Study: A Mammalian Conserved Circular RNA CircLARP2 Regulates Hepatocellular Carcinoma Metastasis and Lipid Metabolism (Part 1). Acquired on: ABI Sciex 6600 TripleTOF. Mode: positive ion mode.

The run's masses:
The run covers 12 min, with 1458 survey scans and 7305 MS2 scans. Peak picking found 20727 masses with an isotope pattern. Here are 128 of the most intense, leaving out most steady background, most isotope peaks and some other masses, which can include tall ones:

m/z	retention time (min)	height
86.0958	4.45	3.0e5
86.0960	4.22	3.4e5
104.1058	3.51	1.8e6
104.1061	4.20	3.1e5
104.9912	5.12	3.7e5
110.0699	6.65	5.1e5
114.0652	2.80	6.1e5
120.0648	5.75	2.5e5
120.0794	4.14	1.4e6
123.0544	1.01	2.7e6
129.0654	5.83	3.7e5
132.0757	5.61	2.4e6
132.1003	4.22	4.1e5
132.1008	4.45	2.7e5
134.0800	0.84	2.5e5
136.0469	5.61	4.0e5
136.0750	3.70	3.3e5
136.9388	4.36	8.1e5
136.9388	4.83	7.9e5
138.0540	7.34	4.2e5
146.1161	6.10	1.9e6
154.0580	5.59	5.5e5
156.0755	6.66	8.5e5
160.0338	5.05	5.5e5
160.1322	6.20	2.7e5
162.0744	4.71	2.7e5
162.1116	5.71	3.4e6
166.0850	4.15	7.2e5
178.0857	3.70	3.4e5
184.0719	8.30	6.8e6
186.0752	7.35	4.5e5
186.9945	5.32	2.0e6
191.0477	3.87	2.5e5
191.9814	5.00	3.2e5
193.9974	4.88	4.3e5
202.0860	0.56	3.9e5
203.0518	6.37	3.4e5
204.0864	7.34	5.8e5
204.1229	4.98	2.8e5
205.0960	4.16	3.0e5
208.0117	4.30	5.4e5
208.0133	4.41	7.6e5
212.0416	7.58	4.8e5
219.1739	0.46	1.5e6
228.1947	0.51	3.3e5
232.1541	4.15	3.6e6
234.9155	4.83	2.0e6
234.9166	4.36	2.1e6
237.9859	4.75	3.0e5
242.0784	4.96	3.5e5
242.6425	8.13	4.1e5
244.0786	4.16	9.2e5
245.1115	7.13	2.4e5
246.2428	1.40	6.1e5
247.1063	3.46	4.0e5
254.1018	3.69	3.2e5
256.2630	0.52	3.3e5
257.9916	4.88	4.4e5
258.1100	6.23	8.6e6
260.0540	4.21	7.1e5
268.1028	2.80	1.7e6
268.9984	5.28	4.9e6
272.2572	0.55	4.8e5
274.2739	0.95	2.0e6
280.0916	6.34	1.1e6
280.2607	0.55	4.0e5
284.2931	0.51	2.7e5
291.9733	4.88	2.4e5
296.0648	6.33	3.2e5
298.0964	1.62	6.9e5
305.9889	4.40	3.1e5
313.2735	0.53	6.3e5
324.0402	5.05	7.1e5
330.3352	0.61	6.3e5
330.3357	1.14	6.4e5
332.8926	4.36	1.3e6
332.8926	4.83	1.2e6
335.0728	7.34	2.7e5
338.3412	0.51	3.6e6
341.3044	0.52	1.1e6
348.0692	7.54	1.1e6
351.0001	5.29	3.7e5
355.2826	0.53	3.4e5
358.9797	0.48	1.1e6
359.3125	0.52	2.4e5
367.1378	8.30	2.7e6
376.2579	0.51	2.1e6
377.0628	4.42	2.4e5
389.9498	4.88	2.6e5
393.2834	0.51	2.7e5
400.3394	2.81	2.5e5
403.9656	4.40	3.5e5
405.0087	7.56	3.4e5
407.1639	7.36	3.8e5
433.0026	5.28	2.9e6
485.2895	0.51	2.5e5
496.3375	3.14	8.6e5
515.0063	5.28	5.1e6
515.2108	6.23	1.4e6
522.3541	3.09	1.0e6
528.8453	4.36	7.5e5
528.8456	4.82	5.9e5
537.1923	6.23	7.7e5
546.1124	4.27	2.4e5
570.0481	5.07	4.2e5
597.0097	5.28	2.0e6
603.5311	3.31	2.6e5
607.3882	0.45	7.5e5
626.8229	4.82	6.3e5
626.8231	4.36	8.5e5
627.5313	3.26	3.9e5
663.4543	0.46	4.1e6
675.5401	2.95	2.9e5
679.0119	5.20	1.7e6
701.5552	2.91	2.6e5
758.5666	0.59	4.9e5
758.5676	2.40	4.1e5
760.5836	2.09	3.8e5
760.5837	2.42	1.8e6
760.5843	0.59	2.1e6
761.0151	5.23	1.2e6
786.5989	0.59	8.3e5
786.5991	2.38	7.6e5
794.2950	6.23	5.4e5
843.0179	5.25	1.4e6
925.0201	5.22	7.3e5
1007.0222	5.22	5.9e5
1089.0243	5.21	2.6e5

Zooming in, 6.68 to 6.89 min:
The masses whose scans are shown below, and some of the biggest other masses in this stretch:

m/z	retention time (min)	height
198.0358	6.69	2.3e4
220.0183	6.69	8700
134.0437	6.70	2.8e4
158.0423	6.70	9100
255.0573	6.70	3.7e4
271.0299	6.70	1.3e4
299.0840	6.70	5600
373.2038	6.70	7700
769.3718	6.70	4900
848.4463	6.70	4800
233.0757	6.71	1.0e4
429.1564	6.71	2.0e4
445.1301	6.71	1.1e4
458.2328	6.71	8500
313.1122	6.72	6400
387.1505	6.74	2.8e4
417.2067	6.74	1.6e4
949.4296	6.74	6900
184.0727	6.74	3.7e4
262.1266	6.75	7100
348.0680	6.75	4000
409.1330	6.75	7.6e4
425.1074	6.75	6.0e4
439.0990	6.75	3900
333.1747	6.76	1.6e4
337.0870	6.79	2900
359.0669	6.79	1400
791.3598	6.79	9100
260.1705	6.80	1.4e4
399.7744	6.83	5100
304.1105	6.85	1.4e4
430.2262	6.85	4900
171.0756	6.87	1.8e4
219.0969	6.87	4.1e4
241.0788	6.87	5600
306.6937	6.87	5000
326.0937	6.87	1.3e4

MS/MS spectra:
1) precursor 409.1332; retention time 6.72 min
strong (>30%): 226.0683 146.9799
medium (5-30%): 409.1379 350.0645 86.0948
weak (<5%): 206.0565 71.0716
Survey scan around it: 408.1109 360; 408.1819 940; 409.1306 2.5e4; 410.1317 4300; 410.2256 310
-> C13H27N2NaO9P+; most likely C13H27N2O9P as [M+Na]+. No structure assigned. Confidence 0.83.
Peaks: m/z 409.1379 C13H27N2NaO9P+ (precursor); m/z 226.0683 C8H13NNaO5+
Possible structures for C13H27N2O9P [M+Na]+ (probability): 0.15 CC(=O)NC1C(OP(=O)([O-])OCC[N+](C)(C)C)OC(CO)C(O)C1O (in silico); 0.85 not listed

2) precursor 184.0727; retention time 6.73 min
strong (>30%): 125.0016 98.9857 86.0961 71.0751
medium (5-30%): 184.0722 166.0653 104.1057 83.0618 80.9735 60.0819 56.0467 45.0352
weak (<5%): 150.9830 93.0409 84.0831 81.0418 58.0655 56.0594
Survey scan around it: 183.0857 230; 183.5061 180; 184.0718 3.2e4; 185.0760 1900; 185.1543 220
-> Composition C5H15NO4P+; not identified further. A better scan would help confirm this.

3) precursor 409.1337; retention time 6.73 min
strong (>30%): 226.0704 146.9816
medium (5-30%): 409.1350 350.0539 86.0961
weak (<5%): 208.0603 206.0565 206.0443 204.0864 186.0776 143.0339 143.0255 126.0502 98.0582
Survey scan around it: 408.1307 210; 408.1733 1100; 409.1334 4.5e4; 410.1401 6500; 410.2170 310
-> C13H27N2NaO9P+; most likely C13H27N2O9P as [M+Na]+. No structure assigned. Confidence 0.83.
Peaks: m/z 409.1350 C13H27N2NaO9P+ (precursor); m/z 226.0704 C10H12NO5+; m/z 146.9816 C2H5NaO4P+; m/z 86.0961 C5H12N+
Possible structures for C13H27N2O9P [M+Na]+ (probability): 0.15 CC(=O)NC1C(OP(=O)([O-])OCC[N+](C)(C)C)OC(CO)C(O)C1O (in silico); 0.85 not listed

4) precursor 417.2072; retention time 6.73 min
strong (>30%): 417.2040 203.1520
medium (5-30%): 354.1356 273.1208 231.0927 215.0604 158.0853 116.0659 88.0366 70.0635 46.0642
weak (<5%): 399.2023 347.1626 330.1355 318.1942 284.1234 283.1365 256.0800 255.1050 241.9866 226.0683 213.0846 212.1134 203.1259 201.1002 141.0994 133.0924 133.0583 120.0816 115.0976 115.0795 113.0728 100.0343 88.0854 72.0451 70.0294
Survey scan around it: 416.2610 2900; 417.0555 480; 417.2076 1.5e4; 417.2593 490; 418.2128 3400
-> Low-mass fragments fit 120.0816 C8H10N+, 88.0854 C3H10N3+, 72.0451 C3H6NO+, 70.0294 C3H4NO+, 46.0642 C2H8N+.

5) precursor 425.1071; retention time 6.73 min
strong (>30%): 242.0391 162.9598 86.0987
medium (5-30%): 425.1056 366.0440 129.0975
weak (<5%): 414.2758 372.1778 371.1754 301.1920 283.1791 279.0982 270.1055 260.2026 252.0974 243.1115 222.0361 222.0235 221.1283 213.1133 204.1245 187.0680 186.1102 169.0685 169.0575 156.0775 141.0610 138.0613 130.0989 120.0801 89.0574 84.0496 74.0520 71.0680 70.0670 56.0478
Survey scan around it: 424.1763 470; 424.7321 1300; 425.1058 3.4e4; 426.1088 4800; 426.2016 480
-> Appears at about the same time as scan 1, and together they fit one molecule, C13H27N2O9P, as [M+Na]+ there and [M+K]+ here. The ion is then C13H27KN2O9P+.

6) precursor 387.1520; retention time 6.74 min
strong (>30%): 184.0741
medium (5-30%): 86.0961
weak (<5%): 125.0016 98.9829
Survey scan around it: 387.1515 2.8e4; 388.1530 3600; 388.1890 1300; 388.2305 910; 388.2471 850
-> Appears at about the same time as scan 1, and the two masses fit one molecule, C13H27N2O9P, as [M+Na]+ there and [M+H]+ here. That would make the ion C13H28N2O9P+.
Peaks: m/z 184.0741 C5H15NO4P+; m/z 86.0961 C5H12N+
Possible structures for C13H27N2O9P [M+H]+ (probability): 0.11 CC(=O)NC1C(OP(=O)([O-])OCC[N+](C)(C)C)OC(CO)C(O)C1O (in silico); 0.89 not listed

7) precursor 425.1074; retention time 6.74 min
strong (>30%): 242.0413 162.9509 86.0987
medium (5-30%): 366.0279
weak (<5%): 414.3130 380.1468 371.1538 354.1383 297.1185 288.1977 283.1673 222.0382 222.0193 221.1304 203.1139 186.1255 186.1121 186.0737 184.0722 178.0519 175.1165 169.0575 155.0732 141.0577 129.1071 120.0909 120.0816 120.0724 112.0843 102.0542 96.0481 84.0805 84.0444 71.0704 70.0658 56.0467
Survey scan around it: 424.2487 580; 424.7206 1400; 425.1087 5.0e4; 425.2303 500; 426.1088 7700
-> Comes out with scan 1, and together they fit one molecule, C13H27N2O9P, as [M+Na]+ there and [M+K]+ here. So this ion is probably C13H27KN2O9P+.

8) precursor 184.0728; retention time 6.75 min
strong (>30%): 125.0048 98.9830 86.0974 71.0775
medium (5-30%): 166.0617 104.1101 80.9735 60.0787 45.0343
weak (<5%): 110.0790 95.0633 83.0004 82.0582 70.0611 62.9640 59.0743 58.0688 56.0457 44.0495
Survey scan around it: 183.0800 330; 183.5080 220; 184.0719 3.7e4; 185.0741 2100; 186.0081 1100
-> Composition C5H15NO4P+; not identified further. A better scan would help confirm this. Confidence 0.98.
Peaks: m/z 166.0617 C5H13NO3P+ loss of H2O; m/z 98.9830 H4O4P+ loss of C5H11N; m/z 86.0974 C5H12N+ loss of H3PO4; m/z 80.9735 H2O3P+; m/z 45.0343 C2H5O+

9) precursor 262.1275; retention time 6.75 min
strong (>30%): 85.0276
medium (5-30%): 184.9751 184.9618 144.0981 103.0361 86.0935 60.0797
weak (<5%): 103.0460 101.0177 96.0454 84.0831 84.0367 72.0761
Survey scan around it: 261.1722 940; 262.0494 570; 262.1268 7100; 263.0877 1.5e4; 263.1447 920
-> Level 3: CAR 4:1;O2 | C11H19NO6 | [M+H]+.
Peaks: m/z 96.0454 C5H6NO+; m/z 85.0276 C4H5O2+; m/z 60.0797 C3H10N+

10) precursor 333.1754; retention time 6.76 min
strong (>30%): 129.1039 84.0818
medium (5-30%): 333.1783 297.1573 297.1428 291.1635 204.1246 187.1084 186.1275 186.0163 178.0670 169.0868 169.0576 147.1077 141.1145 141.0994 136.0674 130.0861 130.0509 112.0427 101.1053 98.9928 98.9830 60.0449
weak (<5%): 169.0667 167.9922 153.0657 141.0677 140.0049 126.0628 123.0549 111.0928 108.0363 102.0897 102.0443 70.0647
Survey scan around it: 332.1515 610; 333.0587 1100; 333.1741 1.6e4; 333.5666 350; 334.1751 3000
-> Losses from the precursor: C2H2O to 291.1635. Low-mass fragments fit 84.0818 C5H10N+, 60.0449 C2H6NO+. Often a marker: 84.0818 (lysine or pipecolate immonium); isomers are possible.

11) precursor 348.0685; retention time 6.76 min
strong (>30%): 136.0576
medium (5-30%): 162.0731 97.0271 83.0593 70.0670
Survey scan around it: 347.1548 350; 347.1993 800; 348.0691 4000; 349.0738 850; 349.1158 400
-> Tentatively adenosine 5'-monophosphate, Nc1ncnc2c1ncn2C1OC(COP(=O)(O)O)C(O)C1O or a related isomer (C10H14N5O7P, [M+H]+). Confidence 0.52.
Peaks: m/z 83.0593 C4H7N2+
Possible structures for C10H14N5O7P [M+H]+ (probability): 0.47 adenosine 5'-monophosphate, Nc1ncnc2c1ncn2C1OC(COP(=O)(O)O)C(O)C1O; 0.14 2'-Deoxyguanosine 5'-monophosphate, Nc1nc(O)c2ncn(C3CC(O)C(COP(=O)(O)O)O3)c2n1; 0.07 3'-AMP, Nc1ncnc2c1ncn2C1OC(CO)C(OP(=O)(O)O)C1O; 0.05 2'-Adenylic acid, Nc1ncnc2c1ncn2C1OC(CO)C(O)C1OP(=O)(O)O; 0.03 N=c1ncn(C2OC(COP(=O)(O)O)C(O)C2O)c2nc[nH]c12; 0.24 not listed

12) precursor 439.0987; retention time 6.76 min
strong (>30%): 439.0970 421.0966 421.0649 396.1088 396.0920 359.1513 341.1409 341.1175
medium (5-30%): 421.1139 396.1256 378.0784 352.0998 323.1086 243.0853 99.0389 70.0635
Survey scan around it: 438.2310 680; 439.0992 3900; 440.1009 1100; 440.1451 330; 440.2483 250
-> Best ion formula, uncertain: C17H20N4O8P+.

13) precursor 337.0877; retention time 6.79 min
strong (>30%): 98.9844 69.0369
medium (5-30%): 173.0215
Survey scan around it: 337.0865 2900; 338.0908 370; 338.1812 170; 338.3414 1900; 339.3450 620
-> C9H22O11P+; most likely C9H21O11P as [M+H]+. No structure assigned. Confidence 0.94.
Peaks: m/z 173.0215 C3H10O6P+; m/z 98.9844 H4O4P+
Possible structures for C9H21O11P [M+H]+ (probability): 0.17 O=P(O)(OCC(O)CO)OCC(O)C(O)C(O)C(O)CO (in silico); 0.83 not listed

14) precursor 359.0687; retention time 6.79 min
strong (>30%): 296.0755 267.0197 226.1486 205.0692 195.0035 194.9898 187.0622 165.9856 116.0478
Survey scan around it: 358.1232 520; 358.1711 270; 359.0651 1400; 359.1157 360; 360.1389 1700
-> Elutes with scan 13, and the two masses fit one molecule, C9H21O11P, as [M+H]+ there and [M+Na]+ here. That would make the ion C9H21NaO11P+.

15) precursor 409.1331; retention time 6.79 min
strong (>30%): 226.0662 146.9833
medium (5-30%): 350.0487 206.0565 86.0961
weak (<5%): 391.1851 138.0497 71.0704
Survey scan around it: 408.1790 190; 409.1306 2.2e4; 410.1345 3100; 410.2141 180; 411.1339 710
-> C13H27N2NaO9P+; most likely C13H27N2O9P as [M+Na]+. No structure assigned. Confidence 0.83.
Peaks: m/z 226.0662 C8H13NNaO5+; m/z 146.9833 C4H4O4P+; m/z 86.0961 C5H12N+
Possible structures for C13H27N2O9P [M+Na]+ (probability): 0.15 CC(=O)NC1C(OP(=O)([O-])OCC[N+](C)(C)C)OC(CO)C(O)C1O (in silico); 0.85 not listed

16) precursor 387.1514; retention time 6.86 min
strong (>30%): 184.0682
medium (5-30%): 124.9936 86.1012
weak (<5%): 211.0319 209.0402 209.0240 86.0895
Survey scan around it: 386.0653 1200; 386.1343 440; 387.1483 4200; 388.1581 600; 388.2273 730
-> Elutes with scan 1, and the two masses fit one molecule, C13H27N2O9P, as [M+Na]+ there and [M+H]+ here. The ion is then C13H28N2O9P+.

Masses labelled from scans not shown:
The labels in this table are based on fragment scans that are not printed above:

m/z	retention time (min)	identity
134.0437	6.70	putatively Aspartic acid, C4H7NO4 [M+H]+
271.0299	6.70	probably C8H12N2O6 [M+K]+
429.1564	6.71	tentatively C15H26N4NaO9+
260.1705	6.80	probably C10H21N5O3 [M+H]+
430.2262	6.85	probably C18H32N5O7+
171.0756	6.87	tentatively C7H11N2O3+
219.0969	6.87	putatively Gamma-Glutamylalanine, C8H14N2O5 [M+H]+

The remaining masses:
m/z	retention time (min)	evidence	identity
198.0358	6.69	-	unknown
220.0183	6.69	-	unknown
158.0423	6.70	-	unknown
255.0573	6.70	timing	probably [M+Na]+ of the molecule that gives 271.0299 (C8H12N2O6)
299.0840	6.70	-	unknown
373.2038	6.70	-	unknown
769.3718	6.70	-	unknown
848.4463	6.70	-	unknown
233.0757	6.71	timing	probably [M+H]+ of the molecule that gives 271.0299 (C8H12N2O6)
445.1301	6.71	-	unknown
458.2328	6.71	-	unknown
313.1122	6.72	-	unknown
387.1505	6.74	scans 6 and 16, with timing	probably [M+H]+ of the molecule that gives 409.1330 (C13H27N2O9P)
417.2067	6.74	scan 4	unknown
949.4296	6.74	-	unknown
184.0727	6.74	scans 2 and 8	probably C5H15NO4P+
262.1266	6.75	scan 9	CAR 4:1;O2, C11H19NO6 [M+H]+
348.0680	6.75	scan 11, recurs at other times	tentatively adenosine 5'-monophosphate or an isomer, C10H14N5O7P [M+H]+ (perhaps background, or a peak's tail)
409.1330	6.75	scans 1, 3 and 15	probably C13H27N2O9P [M+Na]+
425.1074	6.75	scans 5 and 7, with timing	probably [M+K]+ of the molecule that gives 409.1330 (C13H27N2O9P)
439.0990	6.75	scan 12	tentatively C17H20N4O8P+
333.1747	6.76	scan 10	unknown
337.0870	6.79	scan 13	probably C9H21O11P [M+H]+
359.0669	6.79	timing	probably [M+Na]+ of the molecule that gives 337.0870 (C9H21O11P)
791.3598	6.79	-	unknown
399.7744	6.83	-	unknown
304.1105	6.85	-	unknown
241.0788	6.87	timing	probably [M+Na]+ of the molecule that gives 219.0969 (putatively Gamma-Glutamylalanine)
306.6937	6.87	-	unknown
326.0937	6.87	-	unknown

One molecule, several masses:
- At 6.70 min, 3 masses probably come from one molecule, C8H12N2O6: 271.0299 [M+K]+, 233.0757 [M+H]+ and 255.0573 [M+Na]+.
- At 6.75 min, 3 masses probably come from one molecule, C13H27N2O9P: 409.1330 [M+Na]+, 387.1505 [M+H]+ and 425.1074 [M+K]+.
- At 6.79 min, 2 masses probably come from one molecule, C9H21O11P: 337.0870 [M+H]+ and 359.0669 [M+Na]+.
- At 6.87 min, 2 masses probably come from one molecule, putatively Gamma-Glutamylalanine (C8H14N2O5): 219.0969 [M+H]+ and 241.0788 [M+Na]+.